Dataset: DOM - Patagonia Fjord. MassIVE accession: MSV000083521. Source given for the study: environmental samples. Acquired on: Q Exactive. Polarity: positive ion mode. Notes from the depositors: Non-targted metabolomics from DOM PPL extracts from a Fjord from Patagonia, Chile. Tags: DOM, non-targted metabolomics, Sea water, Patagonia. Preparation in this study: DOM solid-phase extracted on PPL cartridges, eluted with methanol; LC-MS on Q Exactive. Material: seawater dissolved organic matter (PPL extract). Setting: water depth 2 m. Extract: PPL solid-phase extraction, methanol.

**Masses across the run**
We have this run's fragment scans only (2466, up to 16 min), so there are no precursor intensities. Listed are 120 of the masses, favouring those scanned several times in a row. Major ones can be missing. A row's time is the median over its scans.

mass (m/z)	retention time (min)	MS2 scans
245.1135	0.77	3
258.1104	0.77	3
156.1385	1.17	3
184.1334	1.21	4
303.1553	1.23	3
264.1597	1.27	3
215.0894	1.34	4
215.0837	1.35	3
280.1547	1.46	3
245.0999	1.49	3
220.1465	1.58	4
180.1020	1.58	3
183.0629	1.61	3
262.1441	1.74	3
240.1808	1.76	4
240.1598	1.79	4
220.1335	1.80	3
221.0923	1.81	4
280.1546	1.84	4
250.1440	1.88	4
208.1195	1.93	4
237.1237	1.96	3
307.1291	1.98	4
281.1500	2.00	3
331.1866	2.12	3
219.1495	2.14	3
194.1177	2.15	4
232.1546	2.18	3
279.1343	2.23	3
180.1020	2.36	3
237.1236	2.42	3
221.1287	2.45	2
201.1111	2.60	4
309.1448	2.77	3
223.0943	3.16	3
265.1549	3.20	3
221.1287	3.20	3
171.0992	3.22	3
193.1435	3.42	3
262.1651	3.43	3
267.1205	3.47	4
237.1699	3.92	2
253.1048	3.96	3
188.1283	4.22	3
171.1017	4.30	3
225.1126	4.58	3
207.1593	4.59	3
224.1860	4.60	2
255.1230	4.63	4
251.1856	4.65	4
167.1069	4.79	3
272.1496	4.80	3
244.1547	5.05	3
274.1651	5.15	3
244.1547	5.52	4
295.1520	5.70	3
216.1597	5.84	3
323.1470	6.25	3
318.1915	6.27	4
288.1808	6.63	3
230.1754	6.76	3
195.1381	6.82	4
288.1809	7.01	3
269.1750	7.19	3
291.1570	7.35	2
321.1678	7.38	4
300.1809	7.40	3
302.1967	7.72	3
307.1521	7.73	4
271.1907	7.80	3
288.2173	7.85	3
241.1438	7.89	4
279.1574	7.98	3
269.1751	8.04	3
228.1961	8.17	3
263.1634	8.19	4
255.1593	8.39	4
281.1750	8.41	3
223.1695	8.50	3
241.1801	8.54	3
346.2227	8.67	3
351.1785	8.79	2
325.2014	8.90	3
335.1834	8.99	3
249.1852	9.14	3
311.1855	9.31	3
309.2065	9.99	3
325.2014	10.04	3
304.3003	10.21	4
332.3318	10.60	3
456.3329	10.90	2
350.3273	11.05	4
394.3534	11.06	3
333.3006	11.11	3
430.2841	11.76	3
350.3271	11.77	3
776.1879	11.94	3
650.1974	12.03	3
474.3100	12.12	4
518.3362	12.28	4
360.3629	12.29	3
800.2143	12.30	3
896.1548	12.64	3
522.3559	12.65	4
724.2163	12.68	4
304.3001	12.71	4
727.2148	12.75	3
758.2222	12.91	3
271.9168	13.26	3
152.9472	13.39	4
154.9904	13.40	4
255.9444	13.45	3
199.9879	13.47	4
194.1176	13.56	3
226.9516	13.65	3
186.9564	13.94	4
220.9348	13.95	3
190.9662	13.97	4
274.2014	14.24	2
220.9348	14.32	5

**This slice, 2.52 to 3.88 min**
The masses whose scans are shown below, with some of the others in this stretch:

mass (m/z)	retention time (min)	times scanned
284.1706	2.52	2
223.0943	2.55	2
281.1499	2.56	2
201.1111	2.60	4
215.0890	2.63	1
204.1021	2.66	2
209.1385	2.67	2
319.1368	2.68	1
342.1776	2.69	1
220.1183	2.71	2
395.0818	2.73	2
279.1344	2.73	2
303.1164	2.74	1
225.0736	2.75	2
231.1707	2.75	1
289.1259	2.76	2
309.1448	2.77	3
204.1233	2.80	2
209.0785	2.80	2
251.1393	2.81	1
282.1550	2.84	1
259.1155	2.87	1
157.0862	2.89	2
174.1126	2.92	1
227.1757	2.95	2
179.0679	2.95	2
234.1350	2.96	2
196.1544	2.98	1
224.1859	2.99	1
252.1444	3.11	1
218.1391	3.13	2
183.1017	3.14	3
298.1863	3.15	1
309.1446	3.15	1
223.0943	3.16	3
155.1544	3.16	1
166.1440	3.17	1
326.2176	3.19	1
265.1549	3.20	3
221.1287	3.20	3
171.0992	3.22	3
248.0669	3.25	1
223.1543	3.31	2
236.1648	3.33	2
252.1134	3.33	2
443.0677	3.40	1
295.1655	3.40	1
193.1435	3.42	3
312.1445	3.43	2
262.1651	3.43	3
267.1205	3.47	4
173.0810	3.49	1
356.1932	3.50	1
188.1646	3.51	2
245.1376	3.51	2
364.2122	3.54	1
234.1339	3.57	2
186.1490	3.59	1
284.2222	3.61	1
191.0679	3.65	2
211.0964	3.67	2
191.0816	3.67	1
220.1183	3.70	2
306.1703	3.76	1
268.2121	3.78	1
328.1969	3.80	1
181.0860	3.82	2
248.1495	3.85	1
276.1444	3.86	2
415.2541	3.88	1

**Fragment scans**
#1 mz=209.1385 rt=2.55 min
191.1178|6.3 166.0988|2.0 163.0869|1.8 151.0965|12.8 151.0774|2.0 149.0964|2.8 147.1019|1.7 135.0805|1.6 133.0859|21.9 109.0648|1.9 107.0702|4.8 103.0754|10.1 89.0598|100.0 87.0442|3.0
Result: Likely formula C9H20O5 ([M+H]+, ion C9H21O5+).
Fragment ions: 89.0598 C4H9O2+; 103.0754 C5H11O2+; 107.0702 C4H11O3+; 133.0859 C6H13O3+ (C3H8O2 lost); 151.0965 C6H15O4+ (C3H6O lost)

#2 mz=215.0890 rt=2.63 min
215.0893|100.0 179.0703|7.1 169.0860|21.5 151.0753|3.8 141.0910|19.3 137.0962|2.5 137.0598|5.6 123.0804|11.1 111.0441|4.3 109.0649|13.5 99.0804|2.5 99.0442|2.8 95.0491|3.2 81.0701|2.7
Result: Best ion formula, uncertain: C8H16NaO5+. The call may need more than this one scan.
Fragment ions: 81.0701 C6H9+; 95.0491 C6H7O+; 99.0442 C5H7O2+; 99.0804 C6H11O+; 109.0649 C7H9O+; 111.0441 C6H7O2+; 137.0598 C8H9O2+; 141.0910 C8H13O2+; 215.0893 C8H16NaO5+ (precursor)

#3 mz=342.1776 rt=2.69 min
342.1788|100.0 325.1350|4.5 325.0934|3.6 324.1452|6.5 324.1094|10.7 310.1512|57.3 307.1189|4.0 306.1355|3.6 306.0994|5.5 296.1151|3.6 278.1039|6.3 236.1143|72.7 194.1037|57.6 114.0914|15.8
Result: Mass differences fit CH4O to 310.1512. By mass alone: 114.0914 C6H12NO+. No confident formula. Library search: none.

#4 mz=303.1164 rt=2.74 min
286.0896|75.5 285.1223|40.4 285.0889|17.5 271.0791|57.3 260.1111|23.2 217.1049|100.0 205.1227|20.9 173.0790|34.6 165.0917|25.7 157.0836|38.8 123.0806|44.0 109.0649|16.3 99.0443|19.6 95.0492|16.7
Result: Likely formula C10H20N2O7 ([M+Na]+, ion C10H20N2NaO7+). Class: Carboxylic acids and derivatives. This ion alone may not settle the call.
Fragment ions: 95.0492 C6H7O+; 99.0443 C5H7O2+; 109.0649 C7H9O+; 157.0836 C6H14NaO3+; 165.0917 C10H13O2+; 173.0790 C6H14NaO4+; 217.1049 C8H18NaO5+ (C2H2N2O2 lost); 260.1111 C9H19NNaO6+ (HNCO lost); 286.0896 C10H17NNaO7+ (NH3 lost)

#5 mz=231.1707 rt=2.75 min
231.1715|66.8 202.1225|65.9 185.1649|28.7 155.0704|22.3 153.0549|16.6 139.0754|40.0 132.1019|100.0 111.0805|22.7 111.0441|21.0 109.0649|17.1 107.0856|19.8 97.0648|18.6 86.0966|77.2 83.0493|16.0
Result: Likely formula C11H22N2O3 ([M+H]+, ion C11H23N2O3+). A better scan would help confirm this.
Fragment ions: 83.0493 C5H7O+; 86.0966 C5H12N+; 97.0648 C6H9O+; 107.0856 C8H11+; 109.0649 C7H9O+; 111.0441 C6H7O2+; 111.0805 C7H11O+; 132.1019 C6H14NO2+ (C5H9NO lost); 139.0754 C8H11O2+; 185.1649 C10H21N2O+ (CH2O2 lost); 231.1715 C11H23N2O3+ (precursor)

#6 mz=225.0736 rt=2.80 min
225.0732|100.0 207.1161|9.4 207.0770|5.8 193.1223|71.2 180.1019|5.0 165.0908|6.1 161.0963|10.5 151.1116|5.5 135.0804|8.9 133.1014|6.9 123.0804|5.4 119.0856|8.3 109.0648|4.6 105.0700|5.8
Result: Best ion formula, uncertain: C9H14NaO5+. A better scan would help confirm this.

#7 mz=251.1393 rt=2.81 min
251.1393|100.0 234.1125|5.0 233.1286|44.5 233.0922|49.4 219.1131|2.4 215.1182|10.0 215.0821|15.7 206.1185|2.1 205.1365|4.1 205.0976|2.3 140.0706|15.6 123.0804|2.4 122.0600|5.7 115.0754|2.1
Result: Likely formula C13H18N2O3 ([M+H]+, ion C13H19N2O3+).
Fragment ions: 115.0754 C6H11O2+; 122.0600 C7H8NO+; 140.0706 C7H10NO2+; 205.0976 C11H13N2O2+ (C2H6O lost); 206.1185 C12H16NO2+ (CH3NO lost); 215.1182 C13H15N2O+ (2 H2O lost); 219.1131 C12H15N2O2+ (CH4O lost); 233.1286 C13H17N2O2+ (H2O lost); 234.1125 C13H16NO3+ (NH3 lost); 251.1393 C13H19N2O3+ (precursor)

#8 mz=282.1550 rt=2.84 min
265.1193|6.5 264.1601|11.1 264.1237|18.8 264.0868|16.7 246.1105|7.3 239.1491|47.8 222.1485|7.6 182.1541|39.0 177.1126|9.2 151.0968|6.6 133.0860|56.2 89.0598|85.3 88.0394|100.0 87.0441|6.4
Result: Likely NC(=O)OCCOCCOCCOCCOCCO (C11H23NO7, [M+H]+).
Chance of each structure for C11H23NO7 [M+H]+: 0.71 NC(=O)OCCOCCOCCOCCOCCO; 0.29 other
Fragment ions: 87.0441 C4H7O2+; 88.0394 C3H6NO2+; 89.0598 C4H9O2+; 133.0860 C6H13O3+; 151.0968 C6H15O4+; 177.1126 C8H17O4+; 239.1491 C10H23O6+ (HNCO lost)

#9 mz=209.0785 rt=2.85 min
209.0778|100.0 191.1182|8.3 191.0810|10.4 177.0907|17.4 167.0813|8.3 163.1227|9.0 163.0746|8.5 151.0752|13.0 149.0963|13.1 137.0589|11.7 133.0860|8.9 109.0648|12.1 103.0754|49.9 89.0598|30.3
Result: Likely formula C9H14O4 ([M+Na]+, ion C9H14NaO4+). This ion alone may not settle the call.
Fragment ions: 89.0598 C4H9O2+; 103.0754 C5H11O2+; 109.0648 C7H9O+; 133.0860 C6H13O3+ (C3HNaO lost); 137.0589 C8H9O2+; 151.0752 C9H11O2+; 209.0778 C9H14NaO4+ (precursor)

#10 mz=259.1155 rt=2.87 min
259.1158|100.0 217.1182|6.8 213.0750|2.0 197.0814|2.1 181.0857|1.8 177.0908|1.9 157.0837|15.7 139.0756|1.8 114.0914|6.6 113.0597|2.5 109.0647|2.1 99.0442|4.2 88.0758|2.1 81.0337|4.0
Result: By mass alone: 114.0914 C6H12NO+, 109.0647 C7H9O+, 88.0758 C4H10NO+, 81.0337 C5H5O+. No confident formula. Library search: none.

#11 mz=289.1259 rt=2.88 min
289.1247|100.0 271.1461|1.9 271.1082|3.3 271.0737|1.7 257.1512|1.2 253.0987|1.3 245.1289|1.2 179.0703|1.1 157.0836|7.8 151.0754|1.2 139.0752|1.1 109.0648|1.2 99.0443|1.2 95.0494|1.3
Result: Mass differences fit C5H8O4 to 157.0836. By mass alone: 151.0754 C9H11O2+, 109.0648 C7H9O+, 99.0443 C5H7O2+, 95.0494 C6H7O+. No confident formula. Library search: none.

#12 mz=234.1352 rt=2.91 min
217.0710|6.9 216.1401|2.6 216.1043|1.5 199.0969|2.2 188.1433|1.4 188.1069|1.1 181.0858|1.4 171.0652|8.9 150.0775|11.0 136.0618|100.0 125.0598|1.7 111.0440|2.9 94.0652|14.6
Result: Likely formula C11H15N5O ([M+H]+, ion C11H16N5O+).
Chance of each structure for C11H15N5O [M+H]+: 0.10 N-(7H-purin-6-yl)hexanamide, CCCCCC(=O)Nc1ncnc2nc[nH]c12; 0.04 CC(C)C(C)C(=O)Nc1ncnc2[nH]cnc12 (in silico); 0.03 CC(C)CCC(=O)Nc1ncnc2nc[nH]c12 (in silico); 0.83 other
Fragment ions: 94.0652 C6H8N+; 136.0618 C5H6N5+ (C6H10O lost); 150.0775 C6H8N5+ (C5H8O lost)

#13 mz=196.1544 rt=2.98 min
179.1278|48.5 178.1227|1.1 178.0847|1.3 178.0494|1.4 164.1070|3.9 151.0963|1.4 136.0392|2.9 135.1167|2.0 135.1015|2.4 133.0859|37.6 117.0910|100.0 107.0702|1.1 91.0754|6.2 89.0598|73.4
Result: Likely 2-[2-(2-Ethoxyethoxy)ethoxy]ethanol, CCOCCOCCOCCO (C8H18O4, [M+NH4]+).
Chance of each structure for C8H18O4 [M+NH4]+: 0.74 2-[2-(2-Ethoxyethoxy)ethoxy]ethanol, CCOCCOCCOCCO; 0.26 other
Fragment ions: 89.0598 C4H9O2+; 91.0754 C4H11O2+; 117.0910 C6H13O2+; 133.0859 C6H13O3+; 179.1278 C8H19O4+ (NH3 lost)

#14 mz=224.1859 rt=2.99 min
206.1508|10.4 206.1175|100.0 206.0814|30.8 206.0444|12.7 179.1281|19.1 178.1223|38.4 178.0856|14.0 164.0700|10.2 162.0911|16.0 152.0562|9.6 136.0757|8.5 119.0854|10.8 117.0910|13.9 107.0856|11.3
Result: Best ion formula, uncertain: C10H26NO4+. The call may need more than this one scan.

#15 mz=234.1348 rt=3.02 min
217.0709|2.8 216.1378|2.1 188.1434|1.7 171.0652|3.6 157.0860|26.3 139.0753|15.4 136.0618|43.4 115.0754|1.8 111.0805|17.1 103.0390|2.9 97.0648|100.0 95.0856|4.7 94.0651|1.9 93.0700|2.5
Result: Likely formula C10H16O5 ([M+NH4]+, ion C10H20NO5+).
Fragment ions: 95.0856 C7H11+; 97.0648 C6H9O+; 111.0805 C7H11O+; 139.0753 C8H11O2+; 157.0860 C8H13O3+ (C2H7NO2 lost)

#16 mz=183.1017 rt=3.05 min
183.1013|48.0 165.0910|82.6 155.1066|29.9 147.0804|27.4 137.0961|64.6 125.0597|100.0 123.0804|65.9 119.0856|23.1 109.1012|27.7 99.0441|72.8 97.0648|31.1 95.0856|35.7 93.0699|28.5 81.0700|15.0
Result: The ion is C10H15O3+.
Fragment ions: 81.0700 C6H9+; 93.0699 C7H9+ (C3H6O3 lost); 95.0856 C7H11+ (C3H4O3 lost); 97.0648 C6H9O+ (C4H6O2 lost); 99.0441 C5H7O2+ (C5H8O lost); 109.1012 C8H13+ (C2H2O3 lost); 119.0856 C9H11+ (CH2O2 + H2O lost); 125.0597 C7H9O2+ (C3H6O lost); 137.0961 C9H13O+ (CH2O2 lost); 147.0804 C10H11O+ (2 H2O lost); 155.1066 C9H15O2+ (CO lost); 165.0910 C10H13O2+ (H2O lost); 183.1013 C10H15O3+ (precursor)

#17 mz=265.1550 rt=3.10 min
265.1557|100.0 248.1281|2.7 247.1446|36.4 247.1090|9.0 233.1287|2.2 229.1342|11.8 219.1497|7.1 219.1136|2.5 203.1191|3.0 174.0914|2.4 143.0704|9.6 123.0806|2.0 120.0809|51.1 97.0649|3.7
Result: The ion is C14H21N2O3+.
Fragment ions: 97.0649 C6H9O+; 120.0809 C8H10N+; 143.0704 C7H11O3+; 174.0914 C11H12NO+ (C3H9NO2 lost); 219.1136 C12H15N2O2+ (C2H6O lost); 219.1497 C13H19N2O+ (CH2O2 lost); 229.1342 C14H17N2O+ (2 H2O lost); 233.1287 C13H17N2O2+ (CH4O lost); 247.1446 C14H19N2O2+ (H2O lost); 248.1281 C14H18NO3+ (NH3 lost); 265.1557 C14H21N2O3+ (precursor)

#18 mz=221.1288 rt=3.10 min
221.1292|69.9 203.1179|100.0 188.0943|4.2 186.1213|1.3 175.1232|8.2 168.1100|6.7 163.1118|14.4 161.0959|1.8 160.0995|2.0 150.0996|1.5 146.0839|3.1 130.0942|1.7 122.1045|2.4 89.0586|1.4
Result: Likely formula C12H16N2O2 ([M+H]+, ion C12H17N2O2+).
Fragment ions: 163.1118 C11H15O+ (CH2N2O lost); 175.1232 C11H15N2+ (CH2O2 lost); 203.1179 C12H15N2O+ (H2O lost); 221.1292 C12H17N2O2+ (precursor)

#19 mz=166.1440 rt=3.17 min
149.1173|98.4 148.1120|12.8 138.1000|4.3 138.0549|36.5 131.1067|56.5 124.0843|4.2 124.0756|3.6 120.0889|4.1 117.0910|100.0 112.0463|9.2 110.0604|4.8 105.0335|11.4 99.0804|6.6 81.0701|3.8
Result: Best ion formula, uncertain: C7H20NO3+. A better scan would help confirm this.
Fragment ions: 99.0804 C6H11O+; 117.0910 C6H13O2+; 131.1067 C7H15O2+ (H2O + NH3 lost); 149.1173 C7H17O3+ (NH3 lost)

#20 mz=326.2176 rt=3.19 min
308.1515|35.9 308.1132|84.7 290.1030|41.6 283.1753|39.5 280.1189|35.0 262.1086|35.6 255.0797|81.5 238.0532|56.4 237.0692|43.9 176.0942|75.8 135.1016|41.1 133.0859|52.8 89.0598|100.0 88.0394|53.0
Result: Best ion formula, uncertain: C14H32NO7+. This ion alone may not settle the call.

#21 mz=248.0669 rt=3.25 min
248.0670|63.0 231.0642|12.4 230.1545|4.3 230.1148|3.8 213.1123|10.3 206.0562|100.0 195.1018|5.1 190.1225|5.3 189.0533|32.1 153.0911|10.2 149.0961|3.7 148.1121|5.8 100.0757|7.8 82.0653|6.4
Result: Mass differences fit C2H2O to 206.0562. By mass alone: 100.0757 C5H10NO+, 82.0653 C5H8N+. Formula candidates: C11H10N3O4+ 0.94. Top candidate: [M+H]+ of C11H9N3O4. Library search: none.

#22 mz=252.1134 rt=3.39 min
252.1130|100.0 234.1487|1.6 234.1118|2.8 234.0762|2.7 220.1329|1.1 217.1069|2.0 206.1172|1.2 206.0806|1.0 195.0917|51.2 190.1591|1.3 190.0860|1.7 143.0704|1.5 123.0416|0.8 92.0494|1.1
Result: Formula candidates: C15H14N3O+ 0.59. Top candidate: [M+H]+ of C15H13N3O. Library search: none.

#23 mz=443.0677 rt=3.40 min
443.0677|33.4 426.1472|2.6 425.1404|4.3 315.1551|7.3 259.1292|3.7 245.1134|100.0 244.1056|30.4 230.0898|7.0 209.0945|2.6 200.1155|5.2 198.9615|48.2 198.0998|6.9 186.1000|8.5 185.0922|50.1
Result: Formula candidates: C18H20ClN2O7S+ 0.15. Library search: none.

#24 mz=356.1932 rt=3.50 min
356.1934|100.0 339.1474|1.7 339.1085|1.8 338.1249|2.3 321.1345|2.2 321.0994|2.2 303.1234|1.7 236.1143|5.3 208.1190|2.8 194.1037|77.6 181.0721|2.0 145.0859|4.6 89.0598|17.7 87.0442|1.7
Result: By mass alone: 145.0859 C7H13O3+, 89.0598 C4H9O2+. No confident formula. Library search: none.

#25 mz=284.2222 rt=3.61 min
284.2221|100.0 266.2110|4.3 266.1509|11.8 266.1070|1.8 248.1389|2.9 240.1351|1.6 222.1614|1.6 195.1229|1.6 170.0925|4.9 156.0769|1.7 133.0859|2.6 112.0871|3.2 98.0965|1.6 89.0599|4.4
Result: Best ion formula, uncertain: C16H30NO3+. The call may need more than this one scan.

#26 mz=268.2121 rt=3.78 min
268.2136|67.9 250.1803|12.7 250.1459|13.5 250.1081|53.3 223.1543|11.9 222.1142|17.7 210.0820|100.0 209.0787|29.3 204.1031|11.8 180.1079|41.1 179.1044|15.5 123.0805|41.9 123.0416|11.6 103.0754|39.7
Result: Best ion formula, uncertain: C12H30NO5+. The call may need more than this one scan.

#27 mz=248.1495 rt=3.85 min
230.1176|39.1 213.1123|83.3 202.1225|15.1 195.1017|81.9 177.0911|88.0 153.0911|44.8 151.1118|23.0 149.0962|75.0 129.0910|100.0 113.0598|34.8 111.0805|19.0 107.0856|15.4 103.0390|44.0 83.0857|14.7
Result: Likely formula C11H18O5 ([M+NH4]+, ion C11H22NO5+).
Fragment ions: 83.0857 C6H11+; 103.0390 C4H7O3+; 107.0856 C8H11+; 111.0805 C7H11O+; 113.0598 C6H9O2+; 129.0910 C7H13O2+; 149.0962 C10H13O+; 151.1118 C10H15O+; 153.0911 C9H13O2+; 177.0911 C11H13O2+; 195.1017 C11H15O3+ (2 H2O + NH3 lost); 213.1123 C11H17O4+ (H2O + NH3 lost)

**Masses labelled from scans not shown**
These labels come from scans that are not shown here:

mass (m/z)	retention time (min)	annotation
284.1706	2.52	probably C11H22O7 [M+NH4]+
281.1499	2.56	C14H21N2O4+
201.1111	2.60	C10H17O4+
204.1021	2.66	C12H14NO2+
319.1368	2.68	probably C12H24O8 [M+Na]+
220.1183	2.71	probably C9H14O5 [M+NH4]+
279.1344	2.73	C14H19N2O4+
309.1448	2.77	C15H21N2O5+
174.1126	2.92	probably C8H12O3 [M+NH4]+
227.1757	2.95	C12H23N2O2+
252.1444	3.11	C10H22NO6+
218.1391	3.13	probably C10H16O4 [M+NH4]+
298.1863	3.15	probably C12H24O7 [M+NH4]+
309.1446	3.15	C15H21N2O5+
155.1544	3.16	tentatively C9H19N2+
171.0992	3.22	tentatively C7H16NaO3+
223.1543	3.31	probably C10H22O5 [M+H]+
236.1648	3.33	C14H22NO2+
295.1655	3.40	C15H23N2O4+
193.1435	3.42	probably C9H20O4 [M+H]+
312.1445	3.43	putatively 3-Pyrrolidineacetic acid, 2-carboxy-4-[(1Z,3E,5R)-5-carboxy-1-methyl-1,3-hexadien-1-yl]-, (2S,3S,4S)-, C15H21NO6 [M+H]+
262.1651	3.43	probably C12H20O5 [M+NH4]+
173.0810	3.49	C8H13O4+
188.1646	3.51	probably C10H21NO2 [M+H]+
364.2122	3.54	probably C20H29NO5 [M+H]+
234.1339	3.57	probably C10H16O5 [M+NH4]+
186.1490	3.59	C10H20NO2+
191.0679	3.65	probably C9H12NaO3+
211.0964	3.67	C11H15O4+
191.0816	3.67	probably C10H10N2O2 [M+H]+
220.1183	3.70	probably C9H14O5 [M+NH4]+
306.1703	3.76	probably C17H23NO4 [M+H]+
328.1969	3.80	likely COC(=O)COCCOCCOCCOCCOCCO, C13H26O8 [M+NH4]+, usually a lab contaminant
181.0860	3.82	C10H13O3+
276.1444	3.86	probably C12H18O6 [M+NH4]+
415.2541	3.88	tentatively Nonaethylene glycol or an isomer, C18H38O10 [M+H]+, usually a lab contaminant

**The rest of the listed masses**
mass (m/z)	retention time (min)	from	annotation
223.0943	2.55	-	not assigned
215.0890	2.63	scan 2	tentatively C8H16NaO5+
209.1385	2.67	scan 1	probably C9H20O5 [M+H]+
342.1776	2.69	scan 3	not assigned
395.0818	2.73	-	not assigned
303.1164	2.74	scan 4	probably C10H20N2O7 [M+Na]+
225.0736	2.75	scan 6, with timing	probably [M+Na]+ of the molecule that gives 220.1183 (C9H14O5)
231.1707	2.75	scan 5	probably C11H22N2O3 [M+H]+
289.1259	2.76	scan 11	not assigned
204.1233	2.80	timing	probably [M+NH4]+ of the molecule that gives 209.0785 (C9H14O4)
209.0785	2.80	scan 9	probably C9H14O4 [M+Na]+
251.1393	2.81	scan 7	probably C13H18N2O3 [M+H]+
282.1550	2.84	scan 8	likely NC(=O)OCCOCCOCCOCCOCCO, C11H23NO7 [M+H]+, usually a lab contaminant
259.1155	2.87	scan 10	not assigned
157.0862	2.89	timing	probably [M+H]+ of the molecule that gives 174.1126 (C8H12O3)
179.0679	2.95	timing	probably [M+Na]+ of the molecule that gives 174.1126 (C8H12O3)
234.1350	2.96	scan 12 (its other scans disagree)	probably C11H15N5O [M+H]+
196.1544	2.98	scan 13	likely 2-[2-(2-Ethoxyethoxy)ethoxy]ethanol, C8H18O4 [M+NH4]+, usually a lab contaminant
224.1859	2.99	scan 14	tentatively C10H26NO4+
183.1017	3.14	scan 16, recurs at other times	C10H15O3+ (perhaps background, or a peak's tail)
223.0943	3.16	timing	probably [M+Na]+ of the molecule that gives 218.1391 (C10H16O4)
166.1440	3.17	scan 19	tentatively C7H20NO3+
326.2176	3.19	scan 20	tentatively C14H32NO7+
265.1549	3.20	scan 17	C14H21N2O3+
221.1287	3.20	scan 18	probably C12H16N2O2 [M+H]+
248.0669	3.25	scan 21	not assigned
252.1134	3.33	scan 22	not assigned
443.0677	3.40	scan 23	not assigned
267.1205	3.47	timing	probably [M+Na]+ of the molecule that gives 262.1651 (C12H20O5)
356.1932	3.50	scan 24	not assigned
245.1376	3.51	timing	probably [M+H]+ of the molecule that gives 262.1651 (C12H20O5)
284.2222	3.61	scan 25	tentatively C16H30NO3+
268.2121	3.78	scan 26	tentatively C12H30NO5+
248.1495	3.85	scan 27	probably C11H18O5 [M+NH4]+

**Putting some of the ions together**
- At 2.71 min, 2 masses probably come from one molecule, C9H14O5: 220.1183 [M+NH4]+ and 225.0736 [M+Na]+.
- At 2.80 min, 2 masses probably come from one molecule, C9H14O4: 209.0785 [M+Na]+ and 204.1233 [M+NH4]+.
- At 2.92 min, 3 masses probably come from one molecule, C8H12O3: 174.1126 [M+NH4]+, 157.0862 [M+H]+ and 179.0679 [M+Na]+.
- At 3.13 min, 2 masses probably come from one molecule, C10H16O4: 218.1391 [M+NH4]+ and 223.0943 [M+Na]+.
- At 3.43 min, 3 masses probably come from one molecule, C12H20O5: 262.1651 [M+NH4]+, 245.1376 [M+H]+ and 267.1205 [M+Na]+.